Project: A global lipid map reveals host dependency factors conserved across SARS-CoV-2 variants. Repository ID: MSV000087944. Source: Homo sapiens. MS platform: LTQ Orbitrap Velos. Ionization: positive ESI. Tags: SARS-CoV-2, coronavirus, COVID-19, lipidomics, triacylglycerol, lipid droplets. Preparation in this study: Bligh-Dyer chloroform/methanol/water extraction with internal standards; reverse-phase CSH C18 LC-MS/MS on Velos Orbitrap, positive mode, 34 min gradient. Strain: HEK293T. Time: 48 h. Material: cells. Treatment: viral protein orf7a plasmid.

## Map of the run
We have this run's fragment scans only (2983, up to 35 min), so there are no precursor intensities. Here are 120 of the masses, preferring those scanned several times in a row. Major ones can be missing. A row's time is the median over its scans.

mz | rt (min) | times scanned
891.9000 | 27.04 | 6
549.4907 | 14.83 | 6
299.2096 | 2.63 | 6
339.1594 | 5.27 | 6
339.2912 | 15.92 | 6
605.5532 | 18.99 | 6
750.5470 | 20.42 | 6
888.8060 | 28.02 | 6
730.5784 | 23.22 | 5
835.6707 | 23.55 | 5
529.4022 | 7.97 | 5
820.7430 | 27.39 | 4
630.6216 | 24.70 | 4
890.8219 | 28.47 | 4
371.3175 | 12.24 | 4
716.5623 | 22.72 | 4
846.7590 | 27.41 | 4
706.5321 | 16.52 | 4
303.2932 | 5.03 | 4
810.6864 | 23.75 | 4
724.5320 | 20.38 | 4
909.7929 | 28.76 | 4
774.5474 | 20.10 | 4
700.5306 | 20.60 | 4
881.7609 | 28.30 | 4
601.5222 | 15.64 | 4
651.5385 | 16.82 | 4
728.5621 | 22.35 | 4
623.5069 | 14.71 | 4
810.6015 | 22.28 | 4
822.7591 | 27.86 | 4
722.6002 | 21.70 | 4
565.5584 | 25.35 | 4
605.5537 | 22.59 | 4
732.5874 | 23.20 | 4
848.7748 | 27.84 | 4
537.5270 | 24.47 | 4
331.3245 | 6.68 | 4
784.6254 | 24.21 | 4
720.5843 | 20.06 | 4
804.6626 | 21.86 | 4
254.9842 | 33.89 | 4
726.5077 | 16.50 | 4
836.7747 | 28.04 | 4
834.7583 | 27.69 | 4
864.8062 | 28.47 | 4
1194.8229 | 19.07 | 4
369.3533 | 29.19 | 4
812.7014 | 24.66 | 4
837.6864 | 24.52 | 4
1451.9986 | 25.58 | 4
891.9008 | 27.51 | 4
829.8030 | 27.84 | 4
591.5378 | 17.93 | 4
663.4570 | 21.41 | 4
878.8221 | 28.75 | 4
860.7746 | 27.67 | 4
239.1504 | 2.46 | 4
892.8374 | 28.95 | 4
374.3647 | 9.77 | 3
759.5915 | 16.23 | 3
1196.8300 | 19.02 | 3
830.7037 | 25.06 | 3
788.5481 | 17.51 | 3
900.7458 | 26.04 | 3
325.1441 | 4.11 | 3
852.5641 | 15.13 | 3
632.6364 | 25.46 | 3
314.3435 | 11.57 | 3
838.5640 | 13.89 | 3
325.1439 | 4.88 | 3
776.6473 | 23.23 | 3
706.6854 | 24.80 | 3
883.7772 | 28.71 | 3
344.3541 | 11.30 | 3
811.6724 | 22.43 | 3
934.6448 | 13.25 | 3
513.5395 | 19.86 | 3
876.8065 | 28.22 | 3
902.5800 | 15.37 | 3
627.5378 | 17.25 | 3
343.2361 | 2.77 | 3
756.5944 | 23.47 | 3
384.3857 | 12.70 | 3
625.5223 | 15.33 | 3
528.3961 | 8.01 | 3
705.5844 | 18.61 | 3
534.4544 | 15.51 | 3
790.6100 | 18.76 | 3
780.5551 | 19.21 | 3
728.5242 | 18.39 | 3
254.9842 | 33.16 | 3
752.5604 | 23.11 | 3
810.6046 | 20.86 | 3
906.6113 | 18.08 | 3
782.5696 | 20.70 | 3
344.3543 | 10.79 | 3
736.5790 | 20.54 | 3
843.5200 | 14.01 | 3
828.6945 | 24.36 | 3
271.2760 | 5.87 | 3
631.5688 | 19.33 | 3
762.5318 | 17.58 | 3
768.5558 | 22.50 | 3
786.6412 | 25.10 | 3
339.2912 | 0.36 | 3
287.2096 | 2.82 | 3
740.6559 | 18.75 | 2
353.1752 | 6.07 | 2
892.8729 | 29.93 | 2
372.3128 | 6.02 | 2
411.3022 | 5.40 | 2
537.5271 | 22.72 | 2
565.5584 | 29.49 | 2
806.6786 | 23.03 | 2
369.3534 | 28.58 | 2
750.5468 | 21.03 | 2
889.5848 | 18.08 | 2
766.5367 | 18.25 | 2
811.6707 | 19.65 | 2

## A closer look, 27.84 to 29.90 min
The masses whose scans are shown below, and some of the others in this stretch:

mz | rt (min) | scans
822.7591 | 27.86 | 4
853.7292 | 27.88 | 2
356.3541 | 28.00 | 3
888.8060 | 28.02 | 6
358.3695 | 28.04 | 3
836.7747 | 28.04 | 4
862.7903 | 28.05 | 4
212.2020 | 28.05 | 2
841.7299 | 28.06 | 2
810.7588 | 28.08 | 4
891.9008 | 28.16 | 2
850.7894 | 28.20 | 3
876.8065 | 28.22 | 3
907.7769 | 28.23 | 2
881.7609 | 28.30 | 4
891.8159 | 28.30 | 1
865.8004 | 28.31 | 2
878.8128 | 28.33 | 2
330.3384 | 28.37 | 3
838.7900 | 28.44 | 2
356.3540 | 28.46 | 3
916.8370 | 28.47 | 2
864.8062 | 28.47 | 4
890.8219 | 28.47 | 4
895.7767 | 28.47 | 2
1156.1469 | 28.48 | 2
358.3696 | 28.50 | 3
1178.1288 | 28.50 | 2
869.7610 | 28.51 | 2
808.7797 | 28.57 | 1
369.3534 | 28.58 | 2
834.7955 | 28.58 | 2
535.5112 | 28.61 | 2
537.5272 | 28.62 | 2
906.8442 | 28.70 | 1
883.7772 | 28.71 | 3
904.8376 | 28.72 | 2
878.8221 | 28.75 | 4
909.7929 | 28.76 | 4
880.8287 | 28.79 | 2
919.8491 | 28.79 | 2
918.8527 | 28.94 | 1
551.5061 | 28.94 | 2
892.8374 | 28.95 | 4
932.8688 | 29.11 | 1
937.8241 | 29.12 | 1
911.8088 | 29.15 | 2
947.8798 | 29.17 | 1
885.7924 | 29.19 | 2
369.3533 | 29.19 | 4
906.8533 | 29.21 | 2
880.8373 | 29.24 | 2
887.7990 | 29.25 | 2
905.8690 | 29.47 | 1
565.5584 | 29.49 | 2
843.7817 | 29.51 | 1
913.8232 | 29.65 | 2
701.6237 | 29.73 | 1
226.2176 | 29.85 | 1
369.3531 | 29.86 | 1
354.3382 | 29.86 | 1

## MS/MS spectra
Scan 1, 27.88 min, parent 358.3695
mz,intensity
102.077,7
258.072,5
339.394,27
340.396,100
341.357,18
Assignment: Ion formula probably C22H48NO2+.

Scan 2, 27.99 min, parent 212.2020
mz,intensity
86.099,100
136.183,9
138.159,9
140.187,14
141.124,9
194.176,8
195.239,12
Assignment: Ion formula probably C13H26NO+. Some main peaks are unassigned, so the spectrum may be mixed.

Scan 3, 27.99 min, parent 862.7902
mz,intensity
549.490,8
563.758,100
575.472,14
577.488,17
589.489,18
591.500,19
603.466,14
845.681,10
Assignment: The ion is C54H104NO6+. This scan alone may not settle the call.

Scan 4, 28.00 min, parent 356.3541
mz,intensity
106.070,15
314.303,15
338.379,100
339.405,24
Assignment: The ion is C22H46NO2+. Some main peaks are unassigned, so the spectrum may be mixed.

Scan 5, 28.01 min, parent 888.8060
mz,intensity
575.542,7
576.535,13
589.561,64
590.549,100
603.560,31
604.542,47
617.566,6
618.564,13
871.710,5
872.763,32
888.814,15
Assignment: Ion formula probably C56H106NO6+.

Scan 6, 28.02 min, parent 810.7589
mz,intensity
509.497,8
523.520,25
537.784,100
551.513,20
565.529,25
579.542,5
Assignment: Ion formula probably C50H100NO6+. Some main peaks are unassigned, so the spectrum may be mixed.

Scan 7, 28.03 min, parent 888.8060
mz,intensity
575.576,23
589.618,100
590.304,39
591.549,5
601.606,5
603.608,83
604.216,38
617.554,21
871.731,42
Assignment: The ion is C56H106NO6+.

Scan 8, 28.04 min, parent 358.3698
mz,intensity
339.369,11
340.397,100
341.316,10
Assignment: The ion is C22H48NO2+. This scan alone may not settle the call.

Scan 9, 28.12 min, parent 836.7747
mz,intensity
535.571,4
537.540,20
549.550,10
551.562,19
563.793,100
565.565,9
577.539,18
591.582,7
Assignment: Ion formula probably C52H102NO6+. Some main peaks are unassigned, so the spectrum may be mixed.

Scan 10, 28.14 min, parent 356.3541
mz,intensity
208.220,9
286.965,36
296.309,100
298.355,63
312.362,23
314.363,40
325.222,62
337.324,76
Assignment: The ion is C22H46NO2+. Some main peaks are unassigned, so the spectrum may be mixed.

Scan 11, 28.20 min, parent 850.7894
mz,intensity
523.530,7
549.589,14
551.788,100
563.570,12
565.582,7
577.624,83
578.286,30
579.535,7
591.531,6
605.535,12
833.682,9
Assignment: Ion formula probably C53H104NO6+.

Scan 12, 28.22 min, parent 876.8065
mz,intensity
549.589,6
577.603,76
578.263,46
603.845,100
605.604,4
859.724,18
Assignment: Ion formula probably C55H106NO6+. Some main peaks are unassigned, so the spectrum may be mixed.

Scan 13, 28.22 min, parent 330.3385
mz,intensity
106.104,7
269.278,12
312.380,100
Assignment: Ion formula probably C20H44NO2+. Some main peaks are unassigned, so the spectrum may be mixed.

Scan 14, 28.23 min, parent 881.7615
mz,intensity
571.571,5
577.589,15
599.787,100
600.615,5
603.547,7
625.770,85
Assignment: The ion is C55H102NaO6+. This scan alone may not settle the call. Some main peaks are unassigned, so the spectrum may be mixed.

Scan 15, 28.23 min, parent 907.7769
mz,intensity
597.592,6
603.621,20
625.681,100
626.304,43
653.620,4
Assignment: The ion is C57H104NaO6+. This scan alone may not settle the call.

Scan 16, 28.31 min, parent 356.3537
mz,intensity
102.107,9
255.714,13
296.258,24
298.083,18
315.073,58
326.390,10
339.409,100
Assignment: Ion formula probably C22H46NO2+. Some main peaks are unassigned, so the spectrum may be mixed.

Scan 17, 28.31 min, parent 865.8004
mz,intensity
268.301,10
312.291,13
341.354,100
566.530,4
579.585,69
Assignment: Ion formula probably C53H105N2O6+. This scan alone may not settle the call. Confidence 0.77.
Fragment ions: 579.585: C37H75N2O2+; 341.354: C21H45N2O+; 312.291: C19H38NO2+; 268.301: C18H38N+

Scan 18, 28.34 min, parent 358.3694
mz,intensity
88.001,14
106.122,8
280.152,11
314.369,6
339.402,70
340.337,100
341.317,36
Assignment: The ion is C22H48NO2+.

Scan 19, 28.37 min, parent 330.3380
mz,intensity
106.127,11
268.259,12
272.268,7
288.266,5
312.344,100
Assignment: Ion formula probably C20H44NO2+. This scan alone may not settle the call. Some main peaks are unassigned, so the spectrum may be mixed.

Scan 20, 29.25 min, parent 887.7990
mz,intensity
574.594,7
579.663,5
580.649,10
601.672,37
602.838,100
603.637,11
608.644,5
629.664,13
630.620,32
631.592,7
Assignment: The ion is C55H106NaO6+. What was isolated is the M+2 isotope of that ion.

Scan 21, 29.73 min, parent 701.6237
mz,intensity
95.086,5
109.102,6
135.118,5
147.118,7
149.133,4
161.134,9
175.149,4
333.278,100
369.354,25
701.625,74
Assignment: Tentatively the lipid CE 20:1 (C47H82O2, [M+Na]+). Confidence 0.58.
Fragment ions: 701.625: C47H82NaO2+ (precursor); 369.354: C27H45+; 333.278: C20H38NaO2+; 175.149: C13H19+; 161.134: C12H17+; 149.133: C11H17+; 147.118: C11H15+; 135.118: C10H15+; 109.102: C8H13+; 95.086: C7H11+

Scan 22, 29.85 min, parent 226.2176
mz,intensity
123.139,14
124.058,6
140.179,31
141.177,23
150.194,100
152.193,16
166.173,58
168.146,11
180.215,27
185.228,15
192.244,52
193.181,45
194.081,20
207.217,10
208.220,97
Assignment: Ion formula probably C14H28NO+. This scan alone may not settle the call. Some main peaks are unassigned, so the spectrum may be mixed.

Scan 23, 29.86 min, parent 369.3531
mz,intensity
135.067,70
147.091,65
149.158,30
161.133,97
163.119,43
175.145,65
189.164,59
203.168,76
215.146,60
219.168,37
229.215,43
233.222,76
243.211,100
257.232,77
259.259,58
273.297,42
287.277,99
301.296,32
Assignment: The ion is C27H45+. This scan alone may not settle the call. Some main peaks are unassigned, so the spectrum may be mixed.

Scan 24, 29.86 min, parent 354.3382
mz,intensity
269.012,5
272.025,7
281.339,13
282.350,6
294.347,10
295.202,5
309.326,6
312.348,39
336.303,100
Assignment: Ion formula probably C22H44NO2+. Confidence 0.86.

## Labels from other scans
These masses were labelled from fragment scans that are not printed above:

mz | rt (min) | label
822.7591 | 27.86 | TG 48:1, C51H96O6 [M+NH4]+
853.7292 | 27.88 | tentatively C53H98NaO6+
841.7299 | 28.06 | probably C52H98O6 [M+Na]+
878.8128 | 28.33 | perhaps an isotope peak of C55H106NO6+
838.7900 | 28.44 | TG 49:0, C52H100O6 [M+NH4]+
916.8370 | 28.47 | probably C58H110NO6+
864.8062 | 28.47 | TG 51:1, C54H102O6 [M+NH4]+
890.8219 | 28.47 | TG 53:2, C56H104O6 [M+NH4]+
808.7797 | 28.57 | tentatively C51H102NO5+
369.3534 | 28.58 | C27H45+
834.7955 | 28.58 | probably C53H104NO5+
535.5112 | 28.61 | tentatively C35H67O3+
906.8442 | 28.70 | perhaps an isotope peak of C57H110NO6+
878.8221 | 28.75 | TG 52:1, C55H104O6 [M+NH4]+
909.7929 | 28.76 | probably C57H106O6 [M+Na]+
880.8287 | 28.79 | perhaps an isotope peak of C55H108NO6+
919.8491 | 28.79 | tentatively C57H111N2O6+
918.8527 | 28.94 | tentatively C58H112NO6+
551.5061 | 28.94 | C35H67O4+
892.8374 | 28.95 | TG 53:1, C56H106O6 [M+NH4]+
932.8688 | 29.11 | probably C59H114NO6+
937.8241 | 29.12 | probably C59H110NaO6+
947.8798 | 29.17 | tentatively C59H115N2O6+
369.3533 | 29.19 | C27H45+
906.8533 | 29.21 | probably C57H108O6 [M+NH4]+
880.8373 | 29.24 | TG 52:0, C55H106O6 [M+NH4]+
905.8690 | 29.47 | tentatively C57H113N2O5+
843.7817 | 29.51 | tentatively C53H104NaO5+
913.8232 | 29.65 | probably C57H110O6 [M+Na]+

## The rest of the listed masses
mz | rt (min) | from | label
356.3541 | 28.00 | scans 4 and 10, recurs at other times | probably C22H46NO2+ (the spectrum may be mixed) (perhaps background, or a peak's tail)
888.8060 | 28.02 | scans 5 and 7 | tentatively C56H106NO6+
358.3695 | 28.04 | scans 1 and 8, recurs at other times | tentatively C22H48NO2+ (perhaps background, or a peak's tail)
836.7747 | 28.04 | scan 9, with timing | probably [M+NH4]+ of the molecule that gives 841.7299 (C52H98O6)
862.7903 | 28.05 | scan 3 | probably C54H104NO6+
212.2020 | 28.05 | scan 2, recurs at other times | tentatively C13H26NO+ (the spectrum may be mixed) (perhaps background, or a peak's tail)
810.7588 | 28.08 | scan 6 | tentatively C50H100NO6+ (the spectrum may be mixed)
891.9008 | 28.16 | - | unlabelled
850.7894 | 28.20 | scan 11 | tentatively C53H104NO6+
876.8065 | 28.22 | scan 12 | tentatively C55H106NO6+ (the spectrum may be mixed)
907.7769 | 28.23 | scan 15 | probably C57H104NaO6+
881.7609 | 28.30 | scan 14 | probably C55H102NaO6+ (the spectrum may be mixed)
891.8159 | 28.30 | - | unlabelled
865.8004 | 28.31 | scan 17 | tentatively C53H105N2O6+
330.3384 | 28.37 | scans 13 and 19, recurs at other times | tentatively C20H44NO2+ (the spectrum may be mixed) (perhaps background, or a peak's tail)
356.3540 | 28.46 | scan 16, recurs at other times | tentatively C22H46NO2+ (the spectrum may be mixed) (perhaps background, or a peak's tail)
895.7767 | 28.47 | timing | probably [M+Na]+ of the molecule that gives 890.8219 (TG 53:2)
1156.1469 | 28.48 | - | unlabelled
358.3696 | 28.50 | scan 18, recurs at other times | probably C22H48NO2+ (perhaps background, or a peak's tail)
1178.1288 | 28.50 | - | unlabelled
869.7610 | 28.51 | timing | probably [M+Na]+ of the molecule that gives 864.8062 (TG 51:1)
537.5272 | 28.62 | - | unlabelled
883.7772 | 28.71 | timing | probably [M+Na]+ of the molecule that gives 878.8221 (TG 52:1)
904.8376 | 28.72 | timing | probably [M+NH4]+ of the molecule that gives 909.7929 (C57H106O6)
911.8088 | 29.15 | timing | probably [M+Na]+ of the molecule that gives 906.8533 (C57H108O6)
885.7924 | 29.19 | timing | probably [M+Na]+ of the molecule that gives 880.8373 (TG 52:0)
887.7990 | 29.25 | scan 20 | perhaps an isotope peak of C55H106NaO6+
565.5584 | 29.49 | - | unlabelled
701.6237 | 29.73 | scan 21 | tentatively CE 20:1, C47H82O2 [M+Na]+
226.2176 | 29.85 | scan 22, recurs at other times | tentatively C14H28NO+ (the spectrum may be mixed) (perhaps background, or a peak's tail)
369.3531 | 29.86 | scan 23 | probably C27H45+ (the spectrum may be mixed)
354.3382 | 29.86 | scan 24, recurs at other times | tentatively C22H44NO2+ (perhaps background, or a peak's tail)

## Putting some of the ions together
- At 28.06 min, 2 masses probably come from one molecule, C52H98O6: 841.7299 [M+Na]+ and 836.7747 [M+NH4]+.
- At 28.47 min, 2 masses probably come from one molecule, TG 51:1 (C54H102O6): 864.8062 [M+NH4]+ and 869.7610 [M+Na]+.
- At 28.47 min, 2 masses probably come from one molecule, TG 53:2 (C56H104O6): 890.8219 [M+NH4]+ and 895.7767 [M+Na]+.
- At 28.75 min, 2 masses probably come from one molecule, TG 52:1 (C55H104O6): 878.8221 [M+NH4]+ and 883.7772 [M+Na]+.
- At 28.76 min, 2 masses probably come from one molecule, C57H106O6: 909.7929 [M+Na]+ and 904.8376 [M+NH4]+.
- At 29.21 min, 2 masses probably come from one molecule, C57H108O6: 906.8533 [M+NH4]+ and 911.8088 [M+Na]+.
- At 29.24 min, 2 masses probably come from one molecule, TG 52:0 (C55H106O6): 880.8373 [M+NH4]+ and 885.7924 [M+Na]+.